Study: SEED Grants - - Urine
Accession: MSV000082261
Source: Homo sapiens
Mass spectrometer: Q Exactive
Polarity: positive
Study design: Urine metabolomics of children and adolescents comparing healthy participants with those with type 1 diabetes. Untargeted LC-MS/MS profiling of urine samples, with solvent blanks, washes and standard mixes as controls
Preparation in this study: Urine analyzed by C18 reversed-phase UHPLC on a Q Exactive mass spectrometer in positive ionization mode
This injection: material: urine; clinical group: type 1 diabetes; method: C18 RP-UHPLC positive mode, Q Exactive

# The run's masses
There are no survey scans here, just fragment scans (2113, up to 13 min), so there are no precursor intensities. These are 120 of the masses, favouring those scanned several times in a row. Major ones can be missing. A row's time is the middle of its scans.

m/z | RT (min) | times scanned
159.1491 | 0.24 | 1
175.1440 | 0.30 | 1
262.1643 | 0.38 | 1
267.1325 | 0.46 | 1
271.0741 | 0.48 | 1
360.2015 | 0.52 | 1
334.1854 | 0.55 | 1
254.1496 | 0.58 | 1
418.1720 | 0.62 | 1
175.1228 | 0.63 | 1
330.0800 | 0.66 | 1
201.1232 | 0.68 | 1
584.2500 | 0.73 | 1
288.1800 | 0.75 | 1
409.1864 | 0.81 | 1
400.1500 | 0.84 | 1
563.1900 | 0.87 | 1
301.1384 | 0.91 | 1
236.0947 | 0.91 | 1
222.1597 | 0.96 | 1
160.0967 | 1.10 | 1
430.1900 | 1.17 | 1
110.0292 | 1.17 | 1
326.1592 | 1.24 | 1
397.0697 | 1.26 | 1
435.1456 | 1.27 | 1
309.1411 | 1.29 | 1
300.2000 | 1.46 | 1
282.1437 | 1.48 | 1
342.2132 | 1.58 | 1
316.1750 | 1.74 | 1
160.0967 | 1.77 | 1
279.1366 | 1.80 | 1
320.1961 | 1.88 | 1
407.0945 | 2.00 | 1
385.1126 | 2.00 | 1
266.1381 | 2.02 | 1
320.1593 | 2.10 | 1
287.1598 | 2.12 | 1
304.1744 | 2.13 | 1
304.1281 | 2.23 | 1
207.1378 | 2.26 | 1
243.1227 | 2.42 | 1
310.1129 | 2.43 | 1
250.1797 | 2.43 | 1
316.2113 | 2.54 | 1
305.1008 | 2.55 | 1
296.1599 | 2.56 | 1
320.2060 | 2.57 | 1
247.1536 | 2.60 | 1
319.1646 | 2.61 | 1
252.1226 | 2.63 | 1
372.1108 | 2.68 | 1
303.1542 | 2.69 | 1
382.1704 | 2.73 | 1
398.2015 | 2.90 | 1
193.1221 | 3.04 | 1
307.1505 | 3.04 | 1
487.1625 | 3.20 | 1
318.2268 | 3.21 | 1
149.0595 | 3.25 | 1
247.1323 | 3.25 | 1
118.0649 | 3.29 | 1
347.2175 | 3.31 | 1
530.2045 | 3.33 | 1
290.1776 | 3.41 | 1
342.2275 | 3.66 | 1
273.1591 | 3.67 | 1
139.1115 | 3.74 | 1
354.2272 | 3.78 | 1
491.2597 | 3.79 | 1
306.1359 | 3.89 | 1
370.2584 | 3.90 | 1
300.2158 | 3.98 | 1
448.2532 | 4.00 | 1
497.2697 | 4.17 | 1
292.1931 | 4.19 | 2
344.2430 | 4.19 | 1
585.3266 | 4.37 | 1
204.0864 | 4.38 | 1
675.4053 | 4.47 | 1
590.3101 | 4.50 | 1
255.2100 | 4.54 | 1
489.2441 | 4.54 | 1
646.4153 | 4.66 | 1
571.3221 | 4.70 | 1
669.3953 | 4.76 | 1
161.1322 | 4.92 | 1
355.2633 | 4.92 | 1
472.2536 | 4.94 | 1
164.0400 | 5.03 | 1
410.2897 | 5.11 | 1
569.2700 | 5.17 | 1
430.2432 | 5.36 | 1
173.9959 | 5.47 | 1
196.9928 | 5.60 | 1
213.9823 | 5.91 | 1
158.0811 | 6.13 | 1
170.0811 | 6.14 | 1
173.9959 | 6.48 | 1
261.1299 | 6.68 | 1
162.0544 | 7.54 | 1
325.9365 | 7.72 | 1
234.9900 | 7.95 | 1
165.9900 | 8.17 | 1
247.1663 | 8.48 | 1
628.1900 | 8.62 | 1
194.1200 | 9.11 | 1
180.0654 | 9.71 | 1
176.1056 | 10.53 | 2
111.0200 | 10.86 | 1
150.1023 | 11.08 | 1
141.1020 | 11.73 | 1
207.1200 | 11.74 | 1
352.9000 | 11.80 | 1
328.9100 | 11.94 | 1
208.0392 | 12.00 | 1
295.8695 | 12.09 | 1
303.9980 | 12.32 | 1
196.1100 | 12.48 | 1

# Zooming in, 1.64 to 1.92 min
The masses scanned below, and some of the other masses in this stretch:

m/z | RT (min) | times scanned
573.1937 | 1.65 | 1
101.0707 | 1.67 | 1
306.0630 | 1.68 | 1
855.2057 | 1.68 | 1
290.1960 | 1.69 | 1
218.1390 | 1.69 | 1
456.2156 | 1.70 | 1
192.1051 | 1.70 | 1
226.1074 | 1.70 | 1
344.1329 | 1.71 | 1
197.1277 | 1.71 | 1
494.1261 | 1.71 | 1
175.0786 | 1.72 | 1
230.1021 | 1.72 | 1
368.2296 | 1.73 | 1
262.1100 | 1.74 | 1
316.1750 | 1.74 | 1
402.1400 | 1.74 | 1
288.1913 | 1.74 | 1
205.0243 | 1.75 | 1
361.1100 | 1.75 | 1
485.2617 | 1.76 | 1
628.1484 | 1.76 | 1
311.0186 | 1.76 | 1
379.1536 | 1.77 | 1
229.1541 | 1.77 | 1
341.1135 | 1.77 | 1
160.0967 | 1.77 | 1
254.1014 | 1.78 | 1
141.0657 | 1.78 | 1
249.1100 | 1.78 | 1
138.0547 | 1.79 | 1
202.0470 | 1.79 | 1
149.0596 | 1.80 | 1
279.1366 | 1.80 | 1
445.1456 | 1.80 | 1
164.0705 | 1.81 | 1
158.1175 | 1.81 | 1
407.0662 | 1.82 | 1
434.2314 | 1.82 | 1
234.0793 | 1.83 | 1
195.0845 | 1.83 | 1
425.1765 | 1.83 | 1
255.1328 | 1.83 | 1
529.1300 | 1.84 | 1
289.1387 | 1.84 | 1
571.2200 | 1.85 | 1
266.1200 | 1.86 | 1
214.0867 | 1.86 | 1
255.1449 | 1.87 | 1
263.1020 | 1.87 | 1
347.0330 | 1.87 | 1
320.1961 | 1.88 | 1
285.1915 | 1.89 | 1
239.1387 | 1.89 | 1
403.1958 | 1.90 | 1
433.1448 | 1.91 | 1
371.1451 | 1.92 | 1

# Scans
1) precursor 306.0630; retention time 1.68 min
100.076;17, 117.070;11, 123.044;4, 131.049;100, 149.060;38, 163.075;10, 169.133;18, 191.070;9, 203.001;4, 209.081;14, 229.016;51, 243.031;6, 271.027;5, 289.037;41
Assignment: Ion formula probably C11H16NO7S+. Confidence 0.70.
Ranked candidates for C11H12O7S [M+NH4]+:
  O=C1CCC(Cc2ccc(O)c(OS(=O)(=O)O)c2)O1 (0.16)
  O=C1CCC(Cc2ccc(OS(=O)(=O)O)c(O)c2)O1 (0.04)
  something else (0.80)
Fragment ions:
  m/z 117.070 C9H9+
  m/z 123.044 C7H7O2+
  m/z 131.049 C9H7O+
  m/z 149.060 C9H9O2+
  m/z 163.075 C10H11O2+
  m/z 203.001 C7H7O5S+
  m/z 209.081 C11H13O4+ loss of H3NO3S
  m/z 229.016 C9H9O5S+ loss of C2H7NO2
  m/z 243.031 C10H11O5S+ loss of CH5NO2
  m/z 271.027 C11H11O6S+ loss of H2O + NH3
  m/z 289.037 C11H13O7S+ loss of NH3

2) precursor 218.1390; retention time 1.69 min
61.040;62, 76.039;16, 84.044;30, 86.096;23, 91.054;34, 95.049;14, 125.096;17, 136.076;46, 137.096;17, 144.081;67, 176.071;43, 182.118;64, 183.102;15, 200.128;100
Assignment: Ion formula probably C10H20NO4+. Confidence 0.81.
Fragment ions:
  m/z 76.039 C2H6NO2+
  m/z 84.044 C4H6NO+
  m/z 86.096 C5H12N+
  m/z 91.054 C7H7+
  m/z 95.049 C6H7O+
  m/z 125.096 C8H13O+ loss of C2H7NO3
  m/z 136.076 C8H10NO+
  m/z 137.096 C9H13O+
  m/z 182.118 C10H16NO2+ loss of 2 H2O
  m/z 183.102 C10H15O3+ loss of H2O + NH3
  m/z 200.128 C10H18NO3+ loss of H2O

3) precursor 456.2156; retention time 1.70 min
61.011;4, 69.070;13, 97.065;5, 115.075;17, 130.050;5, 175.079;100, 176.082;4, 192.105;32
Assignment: Formula candidates: C21H34N3O6S+ 0.68. Top candidate: [M+H]+ of C21H33N3O6S. Assuming C21H34N3O6S+: assigned product ions: 192.105 C8H18NO2S+, 175.079 C8H15O2S+, 130.050 C5H8NO3+, 115.075 C6H11O2+, 97.065 C6H9O+, 69.070 C5H9+, 61.011 C2H5S+. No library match.

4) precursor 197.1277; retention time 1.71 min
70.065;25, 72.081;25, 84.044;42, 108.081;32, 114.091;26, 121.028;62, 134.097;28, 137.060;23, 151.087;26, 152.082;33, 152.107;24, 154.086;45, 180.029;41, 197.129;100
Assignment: Ion formula probably C10H17N2O2+. Confidence 0.77.
Fragment ions:
  m/z 70.065 C4H8N+
  m/z 72.081 C4H10N+
  m/z 84.044 C4H6NO+
  m/z 108.081 C7H10N+ loss of C3H7NO2
  m/z 114.091 C6H12NO+ loss of C4H5NO
  m/z 134.097 C9H12N+ loss of CH5NO2
  m/z 137.060 C8H9O2+ loss of C2H8N2
  m/z 151.087 C8H11N2O+ loss of C2H6O
  m/z 152.107 C9H14NO+ loss of CH3NO
  m/z 154.086 C8H12NO2+ loss of C2H5N
  m/z 197.129 precursor

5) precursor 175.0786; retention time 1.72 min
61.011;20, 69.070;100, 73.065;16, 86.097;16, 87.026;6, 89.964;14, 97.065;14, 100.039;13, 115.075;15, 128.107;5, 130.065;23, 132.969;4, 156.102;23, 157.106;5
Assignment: By mass alone: 115.075 C6H11O2+, 97.065 C6H9O+, 73.065 C4H9O+, 69.070 C5H9+. No formula scored well. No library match.

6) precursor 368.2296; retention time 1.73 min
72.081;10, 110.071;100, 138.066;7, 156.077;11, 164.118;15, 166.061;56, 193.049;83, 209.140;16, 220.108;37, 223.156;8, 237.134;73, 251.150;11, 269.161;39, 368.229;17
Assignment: [M+H]+ of C17H29N5O4; a weak lead is CC(C)CC(NC(=O)C(Cc1cnc[nH]1)NC(=O)C(N)C(C)C)C(=O)O or something close to it. Confidence 0.52. Class: Polypeptides.
Ranked candidates for C17H29N5O4 [M+H]+:
  CCC(C)C(NC(=O)C(Cc1cnc[nH]1)NC(=O)C(N)C(C)C)C(=O)O (0.12)
  CC(C)CC(NC(=O)C(Cc1cnc[nH]1)NC(=O)C(N)C(C)C)C(=O)O (0.12)
  something else (0.76)
Fragment ions:
  m/z 72.081 C4H10N+
  m/z 110.071 C5H8N3+
  m/z 138.066 C6H8N3O+
  m/z 156.077 C6H10N3O2+
  m/z 164.118 C9H14N3+
  m/z 166.061 C7H8N3O2+
  m/z 193.049 C10H9O4+
  m/z 209.140 C10H17N4O+
  m/z 220.108 C11H14N3O2+
  m/z 223.156 C11H19N4O+
  m/z 237.134 C11H17N4O2+
  m/z 251.150 C12H19N4O2+
  m/z 269.161 C12H21N4O3+ loss of C5H9NO
  m/z 368.229 precursor

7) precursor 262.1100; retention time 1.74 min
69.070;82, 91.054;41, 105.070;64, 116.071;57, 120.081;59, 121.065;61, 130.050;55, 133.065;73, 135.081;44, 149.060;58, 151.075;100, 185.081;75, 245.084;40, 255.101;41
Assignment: Ion formula probably C11H20NO4S+. This scan alone may not settle the call. Confidence 0.78.
Fragment ions:
  m/z 69.070 C5H9+
  m/z 91.054 C7H7+
  m/z 105.070 C8H9+
  m/z 116.071 C5H10NO2+
  m/z 120.081 C8H10N+
  m/z 121.065 C8H9O+
  m/z 130.050 C5H8NO3+
  m/z 133.065 C9H9O+
  m/z 135.081 C9H11O+
  m/z 149.060 C9H9O2+
  m/z 151.075 C9H11O2+
  m/z 185.081 C9H13O4+ loss of C2H7NS
  m/z 245.084 C11H17O4S+ loss of NH3

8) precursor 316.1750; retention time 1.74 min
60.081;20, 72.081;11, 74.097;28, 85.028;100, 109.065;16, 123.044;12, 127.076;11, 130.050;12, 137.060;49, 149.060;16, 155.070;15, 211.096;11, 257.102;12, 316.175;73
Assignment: Level 3: CAR 8:2;O2 | C15H25NO6 | [M+H]+. The places of the oxygens and of any double bond are not determined.
Fragment ions:
  m/z 60.081 C3H10N+
  m/z 72.081 C4H10N+
  m/z 74.097 C4H12N+
  m/z 85.028 C4H5O2+
  m/z 109.065 C7H9O+
  m/z 123.044 C7H7O2+
  m/z 127.076 C7H11O2+
  m/z 130.050 C5H8NO3+
  m/z 137.060 C8H9O2+
  m/z 149.060 C9H9O2+
  m/z 155.070 C8H11O3+
  m/z 211.096 C11H15O4+
  m/z 257.102 C12H17O6+ loss of C3H9N
  m/z 316.175 precursor

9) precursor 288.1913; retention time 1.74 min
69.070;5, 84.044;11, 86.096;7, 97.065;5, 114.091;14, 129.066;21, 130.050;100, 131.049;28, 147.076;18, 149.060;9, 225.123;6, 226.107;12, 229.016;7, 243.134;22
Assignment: Likely the lipid FA 8:1 amide of glutamine (C13H22N2O4, [M+NH4]+). Confidence 0.79.
Fragment ions:
  m/z 69.070 C5H9+
  m/z 84.044 C4H6NO+
  m/z 86.096 C5H12N+
  m/z 97.065 C6H9O+
  m/z 114.091 C6H12NO+
  m/z 129.066 C5H9N2O2+
  m/z 130.050 C5H8NO3+
  m/z 131.049 C9H7O+
  m/z 147.076 C5H11N2O3+
  m/z 149.060 C9H9O2+
  m/z 225.123 C11H17N2O3+
  m/z 243.134 C11H19N2O4+ loss of C2H7N

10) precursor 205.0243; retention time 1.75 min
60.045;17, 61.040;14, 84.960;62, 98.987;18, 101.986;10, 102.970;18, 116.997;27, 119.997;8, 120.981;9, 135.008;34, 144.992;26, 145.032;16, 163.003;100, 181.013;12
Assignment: Likely calcium adduct ion: CaC3H9N4O4+. Confidence 0.82.

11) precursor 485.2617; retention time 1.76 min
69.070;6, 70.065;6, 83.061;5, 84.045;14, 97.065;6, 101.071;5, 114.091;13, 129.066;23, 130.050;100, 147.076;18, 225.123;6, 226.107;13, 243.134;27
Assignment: Ion formula probably C22H37N4O8+. Confidence 0.83. Class: Carboxylic acids and derivatives.
Fragment ions:
  m/z 69.070 C5H9+
  m/z 70.065 C4H8N+
  m/z 83.061 C4H7N2+
  m/z 84.045 C4H6NO+
  m/z 97.065 C6H9O+
  m/z 101.071 C4H9N2O+
  m/z 114.091 C6H12NO+
  m/z 129.066 C5H9N2O2+
  m/z 130.050 C5H8NO3+
  m/z 147.076 C5H11N2O3+
  m/z 225.123 C11H17N2O3+
  m/z 226.107 C11H16NO4+
  m/z 243.134 C11H19N2O4+

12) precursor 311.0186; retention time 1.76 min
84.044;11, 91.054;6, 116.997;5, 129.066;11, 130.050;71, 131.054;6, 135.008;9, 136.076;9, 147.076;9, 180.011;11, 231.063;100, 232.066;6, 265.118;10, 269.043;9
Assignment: Neutral losses: SO3 to 231.063. By mass alone: 130.050 C5H8NO3+, 129.066 C5H9N2O2+, 91.054 C7H7+, 84.044 C4H6NO+. No formula scored well. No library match.

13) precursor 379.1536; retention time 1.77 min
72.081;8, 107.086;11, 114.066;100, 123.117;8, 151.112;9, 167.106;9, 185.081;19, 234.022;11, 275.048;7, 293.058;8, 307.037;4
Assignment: By mass alone: 151.112 C10H15O+, 123.117 C9H15+, 114.066 C4H8N3O+, 107.086 C8H11+, 72.081 C4H10N+. No formula scored well. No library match.

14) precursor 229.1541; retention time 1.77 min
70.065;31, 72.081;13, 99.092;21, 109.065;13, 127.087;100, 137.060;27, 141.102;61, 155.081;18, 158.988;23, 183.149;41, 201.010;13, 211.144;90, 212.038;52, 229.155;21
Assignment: Ion C11H21N2O3+, likely [M+H]+ of C11H20N2O3; structure open. Confidence 0.97. Class: Carboxylic acids and derivatives.
Fragment ions:
  m/z 70.065 C4H8N+
  m/z 72.081 C4H10N+
  m/z 99.092 C5H11N2+
  m/z 109.065 C7H9O+
  m/z 127.087 C6H11N2O+
  m/z 137.060 C8H9O2+
  m/z 141.102 C7H13N2O+ loss of C4H8O2
  m/z 155.081 C7H11N2O2+ loss of C4H10O
  m/z 183.149 C10H19N2O+ loss of CH2O2
  m/z 211.144 C11H19N2O2+ loss of H2O
  m/z 229.155 precursor

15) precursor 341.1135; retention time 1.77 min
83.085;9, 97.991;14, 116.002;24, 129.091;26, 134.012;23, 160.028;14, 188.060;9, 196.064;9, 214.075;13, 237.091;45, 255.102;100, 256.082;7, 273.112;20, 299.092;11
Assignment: Likely metal adduct ion. Confidence 0.54.

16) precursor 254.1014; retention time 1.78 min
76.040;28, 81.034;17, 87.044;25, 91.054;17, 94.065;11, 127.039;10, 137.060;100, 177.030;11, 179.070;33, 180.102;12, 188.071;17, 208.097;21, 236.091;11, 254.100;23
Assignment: Ion C12H16NO5+, likely [M+H]+ of C12H15NO5; structure open. Confidence 0.91. Class: Carboxylic acids and derivatives.
Fragment ions:
  m/z 76.040 C2H6NO2+
  m/z 81.034 C5H5O+
  m/z 87.044 C4H7O2+
  m/z 91.054 C7H7+
  m/z 94.065 C6H8N+
  m/z 127.039 C6H7O3+
  m/z 137.060 C8H9O2+
  m/z 179.070 C10H11O3+ loss of C2H5NO2
  m/z 180.102 C10H14NO2+ loss of C2H2O3
  m/z 188.071 C11H10NO2+
  m/z 208.097 C11H14NO3+ loss of CH2O2
  m/z 236.091 C12H14NO4+ loss of H2O
  m/z 254.100 precursor

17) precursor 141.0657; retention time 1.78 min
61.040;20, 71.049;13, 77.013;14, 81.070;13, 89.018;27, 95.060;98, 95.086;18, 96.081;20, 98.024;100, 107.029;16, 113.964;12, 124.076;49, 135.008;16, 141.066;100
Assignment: Ion C6H9N2O2+, likely [M+H]+ of C6H8N2O2; structure open. Confidence 0.89.
Fragment ions:
  m/z 71.049 C4H7O+ loss of C2H2N2O
  m/z 77.013 C4HN2+
  m/z 95.060 C5H7N2+ loss of CH2O2
  m/z 98.024 C4H4NO2+ loss of C2H5N
  m/z 141.066 precursor

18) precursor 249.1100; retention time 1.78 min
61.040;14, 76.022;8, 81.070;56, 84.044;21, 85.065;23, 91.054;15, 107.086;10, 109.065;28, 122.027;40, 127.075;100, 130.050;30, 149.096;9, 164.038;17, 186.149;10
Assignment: By mass alone: 149.096 C10H13O+, 130.050 C5H8NO3+, 127.075 C7H11O2+, 109.065 C7H9O+, 107.086 C8H11+, 91.054 C7H7+, 85.065 C5H9O+, 84.044 C4H6NO+, 81.070 C6H9+. No formula scored well. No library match.

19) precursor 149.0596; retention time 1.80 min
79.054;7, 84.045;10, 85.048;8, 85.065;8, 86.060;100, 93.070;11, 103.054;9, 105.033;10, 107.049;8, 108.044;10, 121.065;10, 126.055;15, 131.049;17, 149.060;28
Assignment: Ion formula C9H9O2+; adduct and structure open. Possibly formed in the source.

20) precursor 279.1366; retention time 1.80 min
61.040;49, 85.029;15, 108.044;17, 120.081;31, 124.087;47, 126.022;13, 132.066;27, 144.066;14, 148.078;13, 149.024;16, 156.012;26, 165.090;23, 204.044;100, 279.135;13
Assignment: By mass alone: 144.066 C6H10NO3+, 132.066 C5H10NO3+, 124.087 C6H10N3+, 120.081 C8H10N+, 85.029 C4H5O2+. No formula scored well. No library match.

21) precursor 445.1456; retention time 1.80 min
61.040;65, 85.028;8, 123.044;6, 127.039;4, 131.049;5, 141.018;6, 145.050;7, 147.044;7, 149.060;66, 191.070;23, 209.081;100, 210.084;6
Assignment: By mass alone: 145.050 C6H9O4+, 141.018 C6H5O4+, 123.044 C7H7O2+, 85.028 C4H5O2+. Formula candidates: C18H25N2O11+ 0.38; C19H29N2O6S2+ 0.11. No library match.

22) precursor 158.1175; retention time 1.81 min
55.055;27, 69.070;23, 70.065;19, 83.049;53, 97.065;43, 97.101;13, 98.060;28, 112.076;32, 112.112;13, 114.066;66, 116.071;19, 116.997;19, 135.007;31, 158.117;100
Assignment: Ion formula C8H16NO2+; adduct and structure open. Confidence 0.94.
Fragment ions:
  m/z 55.055 C4H7+
  m/z 69.070 C5H9+ loss of C3H7NO2
  m/z 70.065 C4H8N+ loss of C4H8O2
  m/z 83.049 C5H7O+ loss of C3H9NO
  m/z 97.065 C6H9O+ loss of C2H7NO
  m/z 97.101 C7H13+ loss of CH3NO2
  m/z 98.060 C5H8NO+ loss of C3H8O
  m/z 112.076 C6H10NO+ loss of C2H6O
  m/z 112.112 C7H14N+ loss of CH2O2
  m/z 158.117 precursor

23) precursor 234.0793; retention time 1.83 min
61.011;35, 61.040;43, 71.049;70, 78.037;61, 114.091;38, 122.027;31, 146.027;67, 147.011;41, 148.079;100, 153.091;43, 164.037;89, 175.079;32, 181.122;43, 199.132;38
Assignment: Ion C9H16NO4S+, likely [M+H]+ of C9H15NO4S; structure open. Confidence 0.93. Class: Fatty Acyls.
Ranked candidates for C9H15NO4S [M+H]+:
  CC(C)C(=O)NCCSC(=O)CC(=O)O (0.26)
  CCCC(=O)NCCSC(=O)CC(=O)O (in silico) (0.03)
  something else (0.71)
Fragment ions:
  m/z 61.011 C2H5S+
  m/z 71.049 C4H7O+
  m/z 78.037 C2H8NS+
  m/z 114.091 C6H12NO+
  m/z 122.027 C3H8NO2S+
  m/z 146.027 C5H8NO2S+ loss of C4H8O2
  m/z 147.011 C5H7O3S+ loss of C4H9NO
  m/z 148.079 C6H14NOS+ loss of C3H2O3
  m/z 153.091 C9H13O2+ loss of H3NO2S
  m/z 164.037 C5H10NO3S+ loss of C4H6O
  m/z 175.079 C8H15O2S+ loss of CHNO2

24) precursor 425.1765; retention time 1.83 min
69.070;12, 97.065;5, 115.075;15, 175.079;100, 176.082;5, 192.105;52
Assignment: Ion formula probably C19H30NaO9+. Another ion of the same compound would help confirm this. Some main peaks are unassigned, so the spectrum may be mixed.

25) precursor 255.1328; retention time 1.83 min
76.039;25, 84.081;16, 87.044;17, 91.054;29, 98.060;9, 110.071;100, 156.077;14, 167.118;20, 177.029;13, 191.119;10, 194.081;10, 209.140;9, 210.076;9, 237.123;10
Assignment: Ion C12H19N2O4+, likely [M+H]+ of C12H18N2O4; structure open. This scan alone may not settle the call. Confidence 0.71.
Fragment ions:
  m/z 76.039 C2H6NO2+
  m/z 84.081 C5H10N+
  m/z 87.044 C4H7O2+
  m/z 91.054 C7H7+
  m/z 98.060 C5H8NO+
  m/z 167.118 C9H15N2O+ loss of C3H4O3
  m/z 191.119 C11H15N2O+ loss of CH2O2 + H2O
  m/z 194.081 C10H12NO3+ loss of C2H7NO
  m/z 210.076 C10H12NO4+ loss of C2H7N
  m/z 237.123 C12H17N2O3+ loss of H2O

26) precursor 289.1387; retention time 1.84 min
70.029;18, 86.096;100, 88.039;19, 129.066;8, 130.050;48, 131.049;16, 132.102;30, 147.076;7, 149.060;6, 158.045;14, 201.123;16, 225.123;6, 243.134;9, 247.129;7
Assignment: Ion C12H21N2O6+, likely [M+H]+ of C12H20N2O6; structure open. Confidence 0.99. Class: Carboxylic acids and derivatives.
Fragment ions:
  m/z 70.029 C3H4NO+
  m/z 86.096 C5H12N+
  m/z 88.039 C3H6NO2+
  m/z 129.066 C5H9N2O2+
  m/z 130.050 C5H8NO3+
  m/z 131.049 C9H7O+
  m/z 132.102 C6H14NO2+
  m/z 147.076 C5H11N2O3+
  m/z 149.060 C9H9O2+
  m/z 158.045 C6H8NO4+
  m/z 201.123 C9H17N2O3+ loss of C3H4O3
  m/z 225.123 C11H17N2O3+ loss of CH2O2 + H2O
  m/z 243.134 C11H19N2O4+ loss of CH2O2
  m/z 247.129 C10H19N2O5+ loss of C2H2O

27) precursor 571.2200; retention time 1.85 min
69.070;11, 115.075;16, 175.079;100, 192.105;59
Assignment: By mass alone: 115.075 C6H11O2+, 69.070 C5H9+. No formula scored well. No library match.

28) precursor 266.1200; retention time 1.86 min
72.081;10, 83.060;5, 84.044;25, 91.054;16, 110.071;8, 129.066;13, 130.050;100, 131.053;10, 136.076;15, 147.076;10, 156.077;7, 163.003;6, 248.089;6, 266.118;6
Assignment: By mass alone: 136.076 C8H10NO+, 91.054 C7H7+, 84.044 C4H6NO+, 72.081 C4H10N+. No formula scored well. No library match.

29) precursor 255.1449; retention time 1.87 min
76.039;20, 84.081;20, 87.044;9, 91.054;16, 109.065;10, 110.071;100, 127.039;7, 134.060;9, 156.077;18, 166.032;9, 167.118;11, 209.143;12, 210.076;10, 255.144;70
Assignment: Ion C11H19N4O3+, likely [M+H]+ of C11H18N4O3; structure open. Confidence 0.97. Class: Carboxylic acids and derivatives.
Fragment ions:
  m/z 76.039 C2H6NO2+
  m/z 84.081 C5H10N+
  m/z 87.044 C4H7O2+
  m/z 91.054 C7H7+
  m/z 109.065 C7H9O+
  m/z 110.071 C5H8N3+
  m/z 127.039 C6H7O3+
  m/z 134.060 C8H8NO+
  m/z 156.077 C6H10N3O2+ loss of C5H9NO
  m/z 167.118 C9H15N2O+ loss of C2H4N2O2
  m/z 255.144 precursor

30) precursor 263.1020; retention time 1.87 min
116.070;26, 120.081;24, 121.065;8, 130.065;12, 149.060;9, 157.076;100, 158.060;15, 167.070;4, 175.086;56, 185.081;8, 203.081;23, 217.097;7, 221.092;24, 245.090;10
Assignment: Ion C13H15N2O4+, likely [M+H]+ of C13H14N2O4; structure open. Confidence 0.97. Class: Indoles and derivatives.
Ranked candidates for C13H14N2O4 [M+H]+:
  CC(=O)N1C(C(=O)O)CC2(O)c3ccccc3NC12 (0.40)
  2-acetamido-3-(2-oxo-1,3-dihydroindol-3-yl)propanoic acid, CC(=O)NC(CC1C(=O)Nc2ccccc21)C(=O)O (0.16)
  something else (0.44)
Fragment ions:
  m/z 116.070 C5H10NO2+
  m/z 120.081 C8H10N+
  m/z 121.065 C8H9O+
  m/z 130.065 C9H8N+
  m/z 149.060 C9H9O2+
  m/z 157.076 C10H9N2+
  m/z 158.060 C10H8NO+
  m/z 167.070 C9H11O3+ loss of C4H4N2O
  m/z 175.086 C10H11N2O+ loss of C3H4O3
  m/z 185.081 C9H13O4+ loss of C4H2N2
  m/z 203.081 C11H11N2O2+ loss of C2H4O2
  m/z 217.097 C12H13N2O2+ loss of CH2O2
  m/z 221.092 C11H13N2O3+ loss of C2H2O

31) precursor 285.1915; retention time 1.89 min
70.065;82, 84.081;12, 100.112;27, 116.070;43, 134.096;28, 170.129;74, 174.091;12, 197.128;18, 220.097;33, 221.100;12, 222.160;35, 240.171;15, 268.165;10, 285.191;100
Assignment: Ion C13H25N4O3+, likely [M+H]+ of C13H24N4O3; structure open. Confidence 0.81. Class: Carboxylic acids and derivatives.
Fragment ions:
  m/z 70.065 C4H8N+
  m/z 84.081 C5H10N+
  m/z 100.112 C6H14N+
  m/z 116.070 C5H10NO2+
  m/z 134.096 C9H12N+
  m/z 170.129 C8H16N3O+
  m/z 174.091 C11H12NO+
  m/z 197.128 C10H17N2O2+ loss of C3H8N2O
  m/z 222.160 C12H20N3O+ loss of CH5NO2
  m/z 240.171 C12H22N3O2+ loss of CH3NO
  m/z 268.165 C13H22N3O3+ loss of NH3
  m/z 285.191 precursor

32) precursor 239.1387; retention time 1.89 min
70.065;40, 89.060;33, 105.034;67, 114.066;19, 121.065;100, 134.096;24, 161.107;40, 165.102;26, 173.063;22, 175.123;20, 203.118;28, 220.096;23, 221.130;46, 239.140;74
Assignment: Ion formula C12H19N2O3+; adduct and structure open. Confidence 0.99.
Fragment ions:
  m/z 70.065 C4H8N+
  m/z 105.034 C7H5O+
  m/z 121.065 C8H9O+
  m/z 134.096 C9H12N+
  m/z 161.107 C10H13N2+ loss of C2H6O3
  m/z 165.102 C9H13N2O+ loss of C3H6O2
  m/z 175.123 C11H15N2+ loss of CH2O2 + H2O
  m/z 203.118 C12H15N2O+ loss of 2 H2O
  m/z 239.140 precursor

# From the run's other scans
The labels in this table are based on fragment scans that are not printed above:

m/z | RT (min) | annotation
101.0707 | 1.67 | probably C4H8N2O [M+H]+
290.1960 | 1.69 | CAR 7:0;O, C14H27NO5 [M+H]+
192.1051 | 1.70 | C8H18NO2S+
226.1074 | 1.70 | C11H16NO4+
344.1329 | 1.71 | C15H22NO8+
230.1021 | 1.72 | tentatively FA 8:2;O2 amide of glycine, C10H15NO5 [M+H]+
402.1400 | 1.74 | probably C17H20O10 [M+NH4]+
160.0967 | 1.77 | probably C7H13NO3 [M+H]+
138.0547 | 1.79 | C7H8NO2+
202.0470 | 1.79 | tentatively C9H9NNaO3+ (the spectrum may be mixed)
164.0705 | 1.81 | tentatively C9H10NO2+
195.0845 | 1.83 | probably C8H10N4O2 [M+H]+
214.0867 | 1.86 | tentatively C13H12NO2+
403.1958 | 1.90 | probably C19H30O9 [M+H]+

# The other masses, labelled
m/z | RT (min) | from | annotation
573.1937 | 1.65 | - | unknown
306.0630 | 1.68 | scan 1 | tentatively C11H16NO7S+
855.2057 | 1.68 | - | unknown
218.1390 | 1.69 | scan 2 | tentatively C10H20NO4+
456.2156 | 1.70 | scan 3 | unknown
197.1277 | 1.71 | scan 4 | tentatively C10H17N2O2+
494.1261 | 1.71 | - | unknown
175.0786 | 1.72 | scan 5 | unknown
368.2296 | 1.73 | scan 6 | tentatively CC(C)CC(NC(=O)C(Cc1cnc[nH]1)NC(=O)C(N)C(C)C)C(=O)O or an isomer, C17H29N5O4 [M+H]+
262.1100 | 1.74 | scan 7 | tentatively C11H20NO4S+
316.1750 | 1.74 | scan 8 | CAR 8:2;O2, C15H25NO6 [M+H]+
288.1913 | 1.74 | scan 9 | likely FA 8:1 amide of glutamine, C13H22N2O4 [M+NH4]+
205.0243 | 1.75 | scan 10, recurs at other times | probably a calcium adduct ion (perhaps background, or a peak's tail)
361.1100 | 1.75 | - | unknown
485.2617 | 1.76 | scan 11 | tentatively C22H37N4O8+
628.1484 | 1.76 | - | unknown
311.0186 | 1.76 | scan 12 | unknown
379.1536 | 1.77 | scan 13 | unknown
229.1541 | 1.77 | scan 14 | probably C11H20N2O3 [M+H]+
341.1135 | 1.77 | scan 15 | probably a metal adduct ion
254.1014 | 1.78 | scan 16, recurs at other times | probably C12H15NO5 [M+H]+ (perhaps background, or a peak's tail)
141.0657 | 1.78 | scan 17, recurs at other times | probably C6H8N2O2 [M+H]+ (perhaps background, or a peak's tail)
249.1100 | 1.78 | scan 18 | unknown
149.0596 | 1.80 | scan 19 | probably C9H9O2+
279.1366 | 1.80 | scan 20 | unknown
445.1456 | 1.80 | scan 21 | unknown
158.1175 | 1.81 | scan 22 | C8H16NO2+
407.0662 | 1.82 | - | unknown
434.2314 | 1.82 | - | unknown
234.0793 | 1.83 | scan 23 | probably C9H15NO4S [M+H]+
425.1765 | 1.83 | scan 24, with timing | probably [M+Na]+ of the molecule that gives 403.1958 (C19H30O9)
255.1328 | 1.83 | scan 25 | probably C12H18N2O4 [M+H]+
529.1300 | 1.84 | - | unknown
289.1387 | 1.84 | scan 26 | probably C12H20N2O6 [M+H]+
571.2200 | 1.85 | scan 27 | unknown
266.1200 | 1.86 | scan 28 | unknown
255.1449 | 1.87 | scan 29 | probably C11H18N4O3 [M+H]+
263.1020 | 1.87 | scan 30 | probably C13H14N2O4 [M+H]+
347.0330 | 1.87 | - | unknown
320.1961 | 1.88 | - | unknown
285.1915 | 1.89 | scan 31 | probably C13H24N4O3 [M+H]+
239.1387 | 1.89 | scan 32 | C12H19N2O3+
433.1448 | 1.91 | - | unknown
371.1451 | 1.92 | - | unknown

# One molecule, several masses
- At 1.90 min, 2 masses probably come from one molecule, C19H30O9: 403.1958 [M+H]+ and 425.1765 [M+Na]+.